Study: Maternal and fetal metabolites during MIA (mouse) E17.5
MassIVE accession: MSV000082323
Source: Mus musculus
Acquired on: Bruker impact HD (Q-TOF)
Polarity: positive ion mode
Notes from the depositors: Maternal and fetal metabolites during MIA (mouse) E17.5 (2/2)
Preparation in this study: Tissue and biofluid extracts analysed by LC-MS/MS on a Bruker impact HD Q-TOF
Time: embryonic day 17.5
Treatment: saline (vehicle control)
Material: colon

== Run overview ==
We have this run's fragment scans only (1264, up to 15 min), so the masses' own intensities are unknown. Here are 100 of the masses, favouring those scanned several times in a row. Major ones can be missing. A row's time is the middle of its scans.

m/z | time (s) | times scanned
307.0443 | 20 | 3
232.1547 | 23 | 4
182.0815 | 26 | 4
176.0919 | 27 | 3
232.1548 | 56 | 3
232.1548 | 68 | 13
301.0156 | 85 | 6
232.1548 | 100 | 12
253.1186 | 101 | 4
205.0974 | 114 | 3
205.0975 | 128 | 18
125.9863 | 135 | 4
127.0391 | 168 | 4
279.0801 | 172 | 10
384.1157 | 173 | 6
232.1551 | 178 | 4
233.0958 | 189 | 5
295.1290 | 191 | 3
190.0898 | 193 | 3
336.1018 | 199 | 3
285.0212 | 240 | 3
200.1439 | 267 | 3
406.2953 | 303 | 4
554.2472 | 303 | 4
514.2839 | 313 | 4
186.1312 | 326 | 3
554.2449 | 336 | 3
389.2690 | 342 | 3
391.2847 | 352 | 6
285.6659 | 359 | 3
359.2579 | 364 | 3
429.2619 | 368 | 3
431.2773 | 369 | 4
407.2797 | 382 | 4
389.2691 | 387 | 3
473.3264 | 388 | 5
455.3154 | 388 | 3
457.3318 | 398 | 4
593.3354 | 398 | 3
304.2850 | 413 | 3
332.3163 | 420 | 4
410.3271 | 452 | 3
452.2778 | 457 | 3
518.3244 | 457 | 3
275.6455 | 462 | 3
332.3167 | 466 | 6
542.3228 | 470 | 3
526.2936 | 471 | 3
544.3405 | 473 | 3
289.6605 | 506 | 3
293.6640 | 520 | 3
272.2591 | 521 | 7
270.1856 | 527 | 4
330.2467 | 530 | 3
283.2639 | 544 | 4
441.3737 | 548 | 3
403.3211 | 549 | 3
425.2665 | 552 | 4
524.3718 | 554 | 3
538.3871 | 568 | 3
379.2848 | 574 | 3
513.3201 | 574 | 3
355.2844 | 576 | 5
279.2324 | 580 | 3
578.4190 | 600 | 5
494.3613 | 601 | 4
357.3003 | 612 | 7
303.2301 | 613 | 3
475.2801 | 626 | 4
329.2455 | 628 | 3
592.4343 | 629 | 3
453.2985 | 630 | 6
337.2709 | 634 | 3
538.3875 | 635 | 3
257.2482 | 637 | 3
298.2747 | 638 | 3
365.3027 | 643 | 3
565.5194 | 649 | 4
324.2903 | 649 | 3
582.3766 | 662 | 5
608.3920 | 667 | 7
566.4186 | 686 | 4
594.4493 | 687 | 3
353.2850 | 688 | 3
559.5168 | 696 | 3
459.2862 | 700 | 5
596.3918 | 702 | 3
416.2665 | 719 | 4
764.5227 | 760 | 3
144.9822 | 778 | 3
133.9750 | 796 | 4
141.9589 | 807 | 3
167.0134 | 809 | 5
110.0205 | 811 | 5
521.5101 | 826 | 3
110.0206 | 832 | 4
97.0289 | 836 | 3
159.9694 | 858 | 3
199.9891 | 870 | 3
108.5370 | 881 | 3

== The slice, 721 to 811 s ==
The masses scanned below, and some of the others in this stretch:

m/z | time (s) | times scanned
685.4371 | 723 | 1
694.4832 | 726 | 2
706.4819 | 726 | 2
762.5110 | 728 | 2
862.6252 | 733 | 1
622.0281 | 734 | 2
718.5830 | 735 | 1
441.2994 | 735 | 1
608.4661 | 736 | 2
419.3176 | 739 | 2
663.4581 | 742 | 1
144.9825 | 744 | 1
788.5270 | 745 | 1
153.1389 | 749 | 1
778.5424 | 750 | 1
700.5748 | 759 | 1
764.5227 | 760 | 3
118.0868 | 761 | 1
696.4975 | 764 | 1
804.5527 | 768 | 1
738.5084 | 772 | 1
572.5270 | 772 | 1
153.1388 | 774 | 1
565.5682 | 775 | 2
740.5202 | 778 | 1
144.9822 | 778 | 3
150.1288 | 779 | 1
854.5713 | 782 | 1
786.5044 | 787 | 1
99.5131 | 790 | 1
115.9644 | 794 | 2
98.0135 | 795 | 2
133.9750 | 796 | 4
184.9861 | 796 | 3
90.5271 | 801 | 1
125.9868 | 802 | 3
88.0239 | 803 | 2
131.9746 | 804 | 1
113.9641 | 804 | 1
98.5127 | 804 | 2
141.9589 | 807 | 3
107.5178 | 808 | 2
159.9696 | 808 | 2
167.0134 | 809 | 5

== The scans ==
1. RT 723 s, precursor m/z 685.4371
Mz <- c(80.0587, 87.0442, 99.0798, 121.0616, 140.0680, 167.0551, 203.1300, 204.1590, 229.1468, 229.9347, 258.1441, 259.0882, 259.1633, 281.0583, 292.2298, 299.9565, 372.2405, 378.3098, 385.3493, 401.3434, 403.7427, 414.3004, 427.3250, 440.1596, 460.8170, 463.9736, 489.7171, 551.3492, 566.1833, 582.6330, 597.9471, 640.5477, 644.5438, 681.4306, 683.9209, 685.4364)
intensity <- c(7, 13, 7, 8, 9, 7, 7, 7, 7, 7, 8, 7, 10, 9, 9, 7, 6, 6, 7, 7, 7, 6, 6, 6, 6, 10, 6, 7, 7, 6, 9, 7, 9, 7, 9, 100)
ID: Best ion formula, uncertain: C42H63NaO4P+. This ion alone may not settle the call.

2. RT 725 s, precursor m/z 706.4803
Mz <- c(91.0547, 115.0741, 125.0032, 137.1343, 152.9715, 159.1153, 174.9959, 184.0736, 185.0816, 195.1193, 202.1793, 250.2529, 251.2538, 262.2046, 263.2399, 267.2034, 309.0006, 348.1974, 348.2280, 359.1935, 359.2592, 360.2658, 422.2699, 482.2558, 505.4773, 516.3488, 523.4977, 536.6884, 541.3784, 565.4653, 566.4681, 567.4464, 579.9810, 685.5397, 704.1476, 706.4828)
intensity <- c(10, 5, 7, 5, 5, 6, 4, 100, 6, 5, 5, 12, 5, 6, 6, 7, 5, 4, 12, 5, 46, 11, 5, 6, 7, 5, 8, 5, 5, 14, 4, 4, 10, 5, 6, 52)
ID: Composition C40H69NO7P+; not identified further. Class: Glycerophospholipids.
Assigned peaks:
m/z 91.0547 C7H7+
m/z 184.0736 C5H15NO4P+
m/z 185.0816 C9H13O4+
m/z 250.2529 C17H32N+
m/z 348.1974 C23H26NO2+
m/z 359.2592 C23H35O3+
m/z 360.2658 C23H36O3+•
m/z 565.4653 C34H64NO3P+•
m/z 706.4828 precursor

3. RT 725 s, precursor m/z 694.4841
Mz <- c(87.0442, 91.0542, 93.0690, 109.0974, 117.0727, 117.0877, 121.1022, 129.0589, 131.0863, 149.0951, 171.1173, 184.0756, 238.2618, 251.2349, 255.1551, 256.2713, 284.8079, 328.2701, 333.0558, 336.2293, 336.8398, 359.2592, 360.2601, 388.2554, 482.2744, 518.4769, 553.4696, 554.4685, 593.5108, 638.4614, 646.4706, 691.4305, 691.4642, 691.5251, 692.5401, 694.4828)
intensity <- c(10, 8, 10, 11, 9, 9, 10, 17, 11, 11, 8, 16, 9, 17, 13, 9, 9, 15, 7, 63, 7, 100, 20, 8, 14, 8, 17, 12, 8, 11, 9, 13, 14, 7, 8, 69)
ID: By mass alone: 171.1173 C13H15+, 131.0863 C10H11+, 91.0542 C7H7+, 87.0442 C4H7O2+.

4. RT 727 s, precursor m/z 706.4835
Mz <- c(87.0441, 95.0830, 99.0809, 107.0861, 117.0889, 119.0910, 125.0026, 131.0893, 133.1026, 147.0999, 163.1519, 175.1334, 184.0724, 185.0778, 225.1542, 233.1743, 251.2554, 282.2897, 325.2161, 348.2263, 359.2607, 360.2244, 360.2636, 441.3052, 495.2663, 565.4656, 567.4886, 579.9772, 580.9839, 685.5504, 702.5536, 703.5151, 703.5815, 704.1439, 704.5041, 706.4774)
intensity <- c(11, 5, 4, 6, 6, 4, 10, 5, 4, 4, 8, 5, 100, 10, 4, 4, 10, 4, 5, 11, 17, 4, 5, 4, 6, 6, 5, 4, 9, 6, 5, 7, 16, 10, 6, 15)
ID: Composition C40H69NO7P+; not identified further. A better scan would help confirm this.

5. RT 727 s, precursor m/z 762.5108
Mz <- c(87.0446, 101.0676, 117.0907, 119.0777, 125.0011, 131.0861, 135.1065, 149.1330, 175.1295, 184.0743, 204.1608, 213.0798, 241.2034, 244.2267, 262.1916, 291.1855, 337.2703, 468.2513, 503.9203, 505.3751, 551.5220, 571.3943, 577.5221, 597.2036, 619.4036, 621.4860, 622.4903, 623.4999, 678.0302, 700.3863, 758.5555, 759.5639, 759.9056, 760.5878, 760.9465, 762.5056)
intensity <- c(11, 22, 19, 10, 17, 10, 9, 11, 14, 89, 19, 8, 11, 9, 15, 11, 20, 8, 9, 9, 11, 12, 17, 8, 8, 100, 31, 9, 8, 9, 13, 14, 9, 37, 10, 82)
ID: Precursor ion composition C43H73NO8P+; no structure assigned.
Assigned peaks:
m/z 87.0446 C4H7O2+
m/z 117.0907 C6H13O2+
m/z 125.0011 C2H6O4P+
m/z 131.0861 C10H11+
m/z 149.1330 C11H17+
m/z 184.0743 C5H15NO4P+
m/z 204.1608 C10H22NO3+
m/z 468.2513 C24H39NO6P+
m/z 551.5220 C39H67O+
m/z 571.3943 C35H56O4P+ (C8H17NO4 lost)
m/z 577.5221 C37H69O4+ (C6H4NO4P lost)
m/z 762.5056 precursor

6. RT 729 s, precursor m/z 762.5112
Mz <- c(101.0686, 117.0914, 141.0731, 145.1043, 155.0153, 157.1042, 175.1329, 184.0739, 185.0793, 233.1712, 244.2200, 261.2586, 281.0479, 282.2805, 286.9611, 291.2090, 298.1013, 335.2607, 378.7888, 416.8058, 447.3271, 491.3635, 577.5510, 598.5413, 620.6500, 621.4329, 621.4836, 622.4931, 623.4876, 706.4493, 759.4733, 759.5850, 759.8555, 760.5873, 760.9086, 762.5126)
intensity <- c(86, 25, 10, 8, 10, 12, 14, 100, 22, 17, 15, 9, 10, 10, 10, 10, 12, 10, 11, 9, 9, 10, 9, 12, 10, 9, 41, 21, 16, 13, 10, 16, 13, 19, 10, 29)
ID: Neutral losses: C4H8 to 706.4493. By mass alone: 117.0914 C6H13O2+.

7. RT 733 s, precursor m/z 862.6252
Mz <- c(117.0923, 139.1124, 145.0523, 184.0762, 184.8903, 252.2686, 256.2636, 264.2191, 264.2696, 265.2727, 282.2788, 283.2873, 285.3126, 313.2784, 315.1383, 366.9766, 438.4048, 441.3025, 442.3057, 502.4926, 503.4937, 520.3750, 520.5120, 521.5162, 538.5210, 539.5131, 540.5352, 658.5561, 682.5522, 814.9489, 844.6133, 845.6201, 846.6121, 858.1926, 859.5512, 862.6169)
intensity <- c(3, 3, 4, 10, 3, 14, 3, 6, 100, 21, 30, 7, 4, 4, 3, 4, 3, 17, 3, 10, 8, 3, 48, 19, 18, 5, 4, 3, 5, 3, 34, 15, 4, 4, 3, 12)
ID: Tentatively the lipid Hex2Cer 34:1;O2 (C46H87NO13, [M+H]+).
Assigned peaks:
m/z 184.0762 C12H10NO+
m/z 252.2686 C17H34N+
m/z 264.2696 C18H34N+
m/z 441.3025 C28H41O4+
m/z 520.5120 C34H66NO2+
m/z 538.5210 C34H68NO3+

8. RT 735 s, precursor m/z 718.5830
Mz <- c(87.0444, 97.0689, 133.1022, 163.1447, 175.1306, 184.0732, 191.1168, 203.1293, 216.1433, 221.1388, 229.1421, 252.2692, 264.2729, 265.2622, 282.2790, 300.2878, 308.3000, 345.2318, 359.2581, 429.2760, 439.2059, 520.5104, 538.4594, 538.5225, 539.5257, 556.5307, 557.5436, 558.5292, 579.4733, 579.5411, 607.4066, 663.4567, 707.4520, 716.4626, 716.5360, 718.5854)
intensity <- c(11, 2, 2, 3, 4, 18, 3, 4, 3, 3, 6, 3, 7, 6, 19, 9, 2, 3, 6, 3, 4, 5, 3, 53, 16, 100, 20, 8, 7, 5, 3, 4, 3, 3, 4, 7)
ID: Tentatively the lipid HexCer 34:0;O3 (C40H79NO9, [M+H]+). A better scan would help confirm this.
Assigned peaks:
m/z 87.0444 C4H7O2+
m/z 203.1293 C10H19O4+
m/z 282.2790 C18H36NO+
m/z 359.2581 C23H35O3+
m/z 520.5104 C34H66NO2+ (C6H14O7 lost)
m/z 538.5225 C34H68NO3+ (C6H12O6 lost)
m/z 556.5307 C34H70NO4+ (C6H10O5 lost)
m/z 718.5854 precursor

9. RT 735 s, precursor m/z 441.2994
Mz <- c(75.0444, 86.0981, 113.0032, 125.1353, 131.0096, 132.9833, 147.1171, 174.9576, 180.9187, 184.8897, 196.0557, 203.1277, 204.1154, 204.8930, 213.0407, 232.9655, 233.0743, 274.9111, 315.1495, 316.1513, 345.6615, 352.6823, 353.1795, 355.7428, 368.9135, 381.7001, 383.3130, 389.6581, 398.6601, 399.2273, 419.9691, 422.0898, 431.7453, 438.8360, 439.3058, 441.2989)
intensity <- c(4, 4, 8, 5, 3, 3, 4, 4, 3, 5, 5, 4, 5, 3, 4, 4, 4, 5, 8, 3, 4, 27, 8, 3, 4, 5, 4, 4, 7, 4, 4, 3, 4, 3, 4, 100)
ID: By mass alone: 147.1171 C11H15+, 75.0444 C3H7O2+.

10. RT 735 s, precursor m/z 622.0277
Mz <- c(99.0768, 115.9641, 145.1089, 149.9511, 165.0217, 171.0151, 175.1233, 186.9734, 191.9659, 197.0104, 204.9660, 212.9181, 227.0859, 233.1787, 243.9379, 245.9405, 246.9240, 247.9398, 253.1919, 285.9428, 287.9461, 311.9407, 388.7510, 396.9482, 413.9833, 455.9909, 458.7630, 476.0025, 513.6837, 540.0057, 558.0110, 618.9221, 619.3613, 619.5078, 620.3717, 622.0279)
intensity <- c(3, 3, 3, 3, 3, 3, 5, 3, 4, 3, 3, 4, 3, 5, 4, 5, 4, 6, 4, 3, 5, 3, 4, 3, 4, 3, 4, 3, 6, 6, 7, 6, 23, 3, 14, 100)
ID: Neutral losses: CH2O2 + H2O to 558.0110. By mass alone: 145.1089 C5H13N4O+.

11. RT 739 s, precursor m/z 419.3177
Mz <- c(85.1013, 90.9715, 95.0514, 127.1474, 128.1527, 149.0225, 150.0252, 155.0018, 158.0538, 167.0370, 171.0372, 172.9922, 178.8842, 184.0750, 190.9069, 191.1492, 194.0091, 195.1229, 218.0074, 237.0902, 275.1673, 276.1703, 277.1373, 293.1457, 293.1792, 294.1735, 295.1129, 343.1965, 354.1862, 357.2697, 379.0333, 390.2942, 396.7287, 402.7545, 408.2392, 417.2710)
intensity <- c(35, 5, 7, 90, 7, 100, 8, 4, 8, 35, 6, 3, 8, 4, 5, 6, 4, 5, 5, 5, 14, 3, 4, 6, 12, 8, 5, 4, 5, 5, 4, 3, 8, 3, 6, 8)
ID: Composition C26H43O4+; not identified further. A better scan would help confirm this.

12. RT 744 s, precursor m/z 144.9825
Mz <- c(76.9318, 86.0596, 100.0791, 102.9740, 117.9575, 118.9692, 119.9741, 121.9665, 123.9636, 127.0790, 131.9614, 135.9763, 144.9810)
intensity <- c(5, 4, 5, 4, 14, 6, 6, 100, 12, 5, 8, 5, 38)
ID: Likely inorganic or metal-containing ion.

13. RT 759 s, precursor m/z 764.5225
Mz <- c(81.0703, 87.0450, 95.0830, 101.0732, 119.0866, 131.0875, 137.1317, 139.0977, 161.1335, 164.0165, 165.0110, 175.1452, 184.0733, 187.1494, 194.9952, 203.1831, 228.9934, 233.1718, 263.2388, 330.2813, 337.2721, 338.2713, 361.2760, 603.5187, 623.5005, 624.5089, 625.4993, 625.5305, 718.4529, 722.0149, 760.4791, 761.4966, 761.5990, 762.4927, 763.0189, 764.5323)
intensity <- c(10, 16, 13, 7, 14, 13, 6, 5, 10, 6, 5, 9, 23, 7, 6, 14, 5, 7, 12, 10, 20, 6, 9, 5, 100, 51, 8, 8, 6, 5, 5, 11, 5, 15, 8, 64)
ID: By mass alone: 161.1335 C12H17+, 81.0703 C6H9+. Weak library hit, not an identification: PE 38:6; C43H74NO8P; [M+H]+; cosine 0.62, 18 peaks.

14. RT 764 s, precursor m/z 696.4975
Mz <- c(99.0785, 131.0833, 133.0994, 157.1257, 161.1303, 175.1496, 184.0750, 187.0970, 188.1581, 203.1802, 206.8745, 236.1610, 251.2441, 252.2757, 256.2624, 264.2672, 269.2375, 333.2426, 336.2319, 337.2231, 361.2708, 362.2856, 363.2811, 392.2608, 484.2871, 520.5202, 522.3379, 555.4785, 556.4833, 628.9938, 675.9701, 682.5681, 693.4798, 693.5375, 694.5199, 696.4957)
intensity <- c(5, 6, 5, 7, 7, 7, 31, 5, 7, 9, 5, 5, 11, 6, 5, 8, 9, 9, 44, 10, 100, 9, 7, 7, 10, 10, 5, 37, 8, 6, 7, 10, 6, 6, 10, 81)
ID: Composition C39H71NO7P+; not identified further.

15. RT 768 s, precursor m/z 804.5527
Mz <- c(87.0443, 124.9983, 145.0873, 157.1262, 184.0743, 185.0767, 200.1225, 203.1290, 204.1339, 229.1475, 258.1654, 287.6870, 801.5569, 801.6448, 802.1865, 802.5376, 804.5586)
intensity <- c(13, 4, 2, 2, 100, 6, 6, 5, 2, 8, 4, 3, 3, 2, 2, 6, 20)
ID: Lipid: PC 38:7 (C46H78NO8P, [M+H]+). Only the total of carbons and double bonds is known.
Assigned peaks:
m/z 87.0443 C4H7O2+
m/z 184.0743 C5H15NO4P+
m/z 203.1290 C10H19O4+
m/z 804.5586 precursor

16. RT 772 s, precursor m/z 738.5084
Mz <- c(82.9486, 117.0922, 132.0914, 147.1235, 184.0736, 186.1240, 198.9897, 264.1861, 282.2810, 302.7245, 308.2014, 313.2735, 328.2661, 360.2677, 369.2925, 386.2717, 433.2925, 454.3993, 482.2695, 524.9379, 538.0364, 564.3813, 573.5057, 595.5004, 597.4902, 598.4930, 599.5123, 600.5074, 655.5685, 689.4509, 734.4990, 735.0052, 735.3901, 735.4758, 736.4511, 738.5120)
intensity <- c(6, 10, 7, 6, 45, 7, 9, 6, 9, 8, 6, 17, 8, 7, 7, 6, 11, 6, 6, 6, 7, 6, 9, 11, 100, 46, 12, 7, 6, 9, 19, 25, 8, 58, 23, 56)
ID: Composition C41H73NO8P+; not identified further.

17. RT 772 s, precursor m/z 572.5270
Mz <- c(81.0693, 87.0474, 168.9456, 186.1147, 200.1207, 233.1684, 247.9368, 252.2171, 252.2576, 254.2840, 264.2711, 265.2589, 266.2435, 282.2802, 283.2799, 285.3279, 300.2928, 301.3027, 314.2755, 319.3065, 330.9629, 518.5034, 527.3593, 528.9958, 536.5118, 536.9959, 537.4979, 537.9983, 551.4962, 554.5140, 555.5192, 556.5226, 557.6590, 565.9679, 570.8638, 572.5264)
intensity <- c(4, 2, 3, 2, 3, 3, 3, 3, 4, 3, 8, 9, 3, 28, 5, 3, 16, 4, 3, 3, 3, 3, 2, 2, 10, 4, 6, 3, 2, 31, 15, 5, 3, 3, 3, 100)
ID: Best ion formula, uncertain: C34H70NO5+.

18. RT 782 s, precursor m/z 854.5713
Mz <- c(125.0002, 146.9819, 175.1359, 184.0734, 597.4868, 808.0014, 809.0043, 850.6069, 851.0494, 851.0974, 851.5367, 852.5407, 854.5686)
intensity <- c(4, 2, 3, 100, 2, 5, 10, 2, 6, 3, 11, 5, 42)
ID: Ion C50H81NO8P+, likely [M+H]+ of C50H80NO8P; structure open. Class: Glycerophospholipids.
Assigned peaks:
m/z 184.0734 C5H15NO4P+
m/z 854.5686 precursor

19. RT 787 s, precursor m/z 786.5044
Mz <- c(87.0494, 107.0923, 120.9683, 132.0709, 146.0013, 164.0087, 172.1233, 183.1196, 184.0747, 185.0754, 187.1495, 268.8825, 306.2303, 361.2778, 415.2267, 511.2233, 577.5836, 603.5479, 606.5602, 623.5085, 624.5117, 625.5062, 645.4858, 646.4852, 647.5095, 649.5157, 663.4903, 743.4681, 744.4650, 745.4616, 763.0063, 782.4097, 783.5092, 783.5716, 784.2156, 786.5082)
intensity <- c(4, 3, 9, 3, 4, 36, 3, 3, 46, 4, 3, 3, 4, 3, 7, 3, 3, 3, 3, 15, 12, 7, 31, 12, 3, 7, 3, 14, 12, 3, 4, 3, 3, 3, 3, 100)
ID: Composition C43H74NNaO8P+; not identified further. Class: Glycerophospholipids.
Assigned peaks:
m/z 120.9683 C2H2O4P+
m/z 146.0013 C4H5NO3P+
m/z 164.0087 C2H8NNaO4P+
m/z 187.1495 C14H19+
m/z 603.5479 C41H72NaO+ (C2H2NO7P lost)
m/z 606.5602 C40H73NNaO+ (C3HO7P lost)
m/z 646.4852 C42H64NO4+
m/z 663.4903 C41H69NaO3P+ (C2H5NO5 lost)
m/z 786.5082 precursor

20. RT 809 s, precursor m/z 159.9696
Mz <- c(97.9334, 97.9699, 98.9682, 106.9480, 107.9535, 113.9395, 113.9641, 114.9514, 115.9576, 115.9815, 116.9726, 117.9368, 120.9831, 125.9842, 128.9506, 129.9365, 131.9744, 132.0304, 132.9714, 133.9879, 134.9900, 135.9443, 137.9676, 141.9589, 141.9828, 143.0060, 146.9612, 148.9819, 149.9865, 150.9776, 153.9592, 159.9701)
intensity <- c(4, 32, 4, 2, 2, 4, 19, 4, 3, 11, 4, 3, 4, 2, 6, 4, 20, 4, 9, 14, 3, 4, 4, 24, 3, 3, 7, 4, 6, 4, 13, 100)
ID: Likely inorganic or metal-containing ion.

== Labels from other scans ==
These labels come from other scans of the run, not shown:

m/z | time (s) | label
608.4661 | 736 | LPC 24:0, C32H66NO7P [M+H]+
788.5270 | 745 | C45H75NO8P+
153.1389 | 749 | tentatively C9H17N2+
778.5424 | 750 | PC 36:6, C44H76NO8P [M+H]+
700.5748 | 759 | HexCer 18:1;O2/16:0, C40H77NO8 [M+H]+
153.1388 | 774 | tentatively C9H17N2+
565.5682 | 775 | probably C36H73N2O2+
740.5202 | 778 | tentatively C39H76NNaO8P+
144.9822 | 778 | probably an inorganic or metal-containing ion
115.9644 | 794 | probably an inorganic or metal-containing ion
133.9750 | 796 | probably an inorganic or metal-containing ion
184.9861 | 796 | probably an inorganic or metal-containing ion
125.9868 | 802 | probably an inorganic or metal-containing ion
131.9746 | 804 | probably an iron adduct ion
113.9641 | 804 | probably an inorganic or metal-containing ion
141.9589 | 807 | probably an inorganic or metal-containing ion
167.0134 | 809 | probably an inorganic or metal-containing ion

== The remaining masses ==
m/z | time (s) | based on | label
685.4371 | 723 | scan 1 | tentatively C42H63NaO4P+
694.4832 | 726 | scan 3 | unassigned
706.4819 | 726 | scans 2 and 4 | C40H69NO7P+
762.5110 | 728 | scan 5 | C43H73NO8P+
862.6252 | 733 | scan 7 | tentatively Hex2Cer 34:1;O2, C46H87NO13 [M+H]+
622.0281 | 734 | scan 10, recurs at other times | unassigned (perhaps background, or a peak's tail)
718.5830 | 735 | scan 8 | tentatively HexCer 34:0;O3, C40H79NO9 [M+H]+
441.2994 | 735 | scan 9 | unassigned
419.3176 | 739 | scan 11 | probably C26H43O4+
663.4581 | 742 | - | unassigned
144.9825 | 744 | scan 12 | probably an inorganic or metal-containing ion
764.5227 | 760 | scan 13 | unassigned
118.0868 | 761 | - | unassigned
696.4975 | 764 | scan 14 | probably C39H71NO7P+
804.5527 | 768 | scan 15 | PC 38:7, C46H78NO8P [M+H]+
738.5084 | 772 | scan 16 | probably C41H73NO8P+
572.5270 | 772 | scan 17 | tentatively C34H70NO5+
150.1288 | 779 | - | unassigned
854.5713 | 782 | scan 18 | probably C50H80NO8P [M+H]+
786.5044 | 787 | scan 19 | C43H74NNaO8P+
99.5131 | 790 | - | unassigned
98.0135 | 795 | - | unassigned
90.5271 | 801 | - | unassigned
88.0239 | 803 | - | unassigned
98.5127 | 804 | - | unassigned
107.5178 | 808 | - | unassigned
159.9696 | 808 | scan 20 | probably an inorganic or metal-containing ion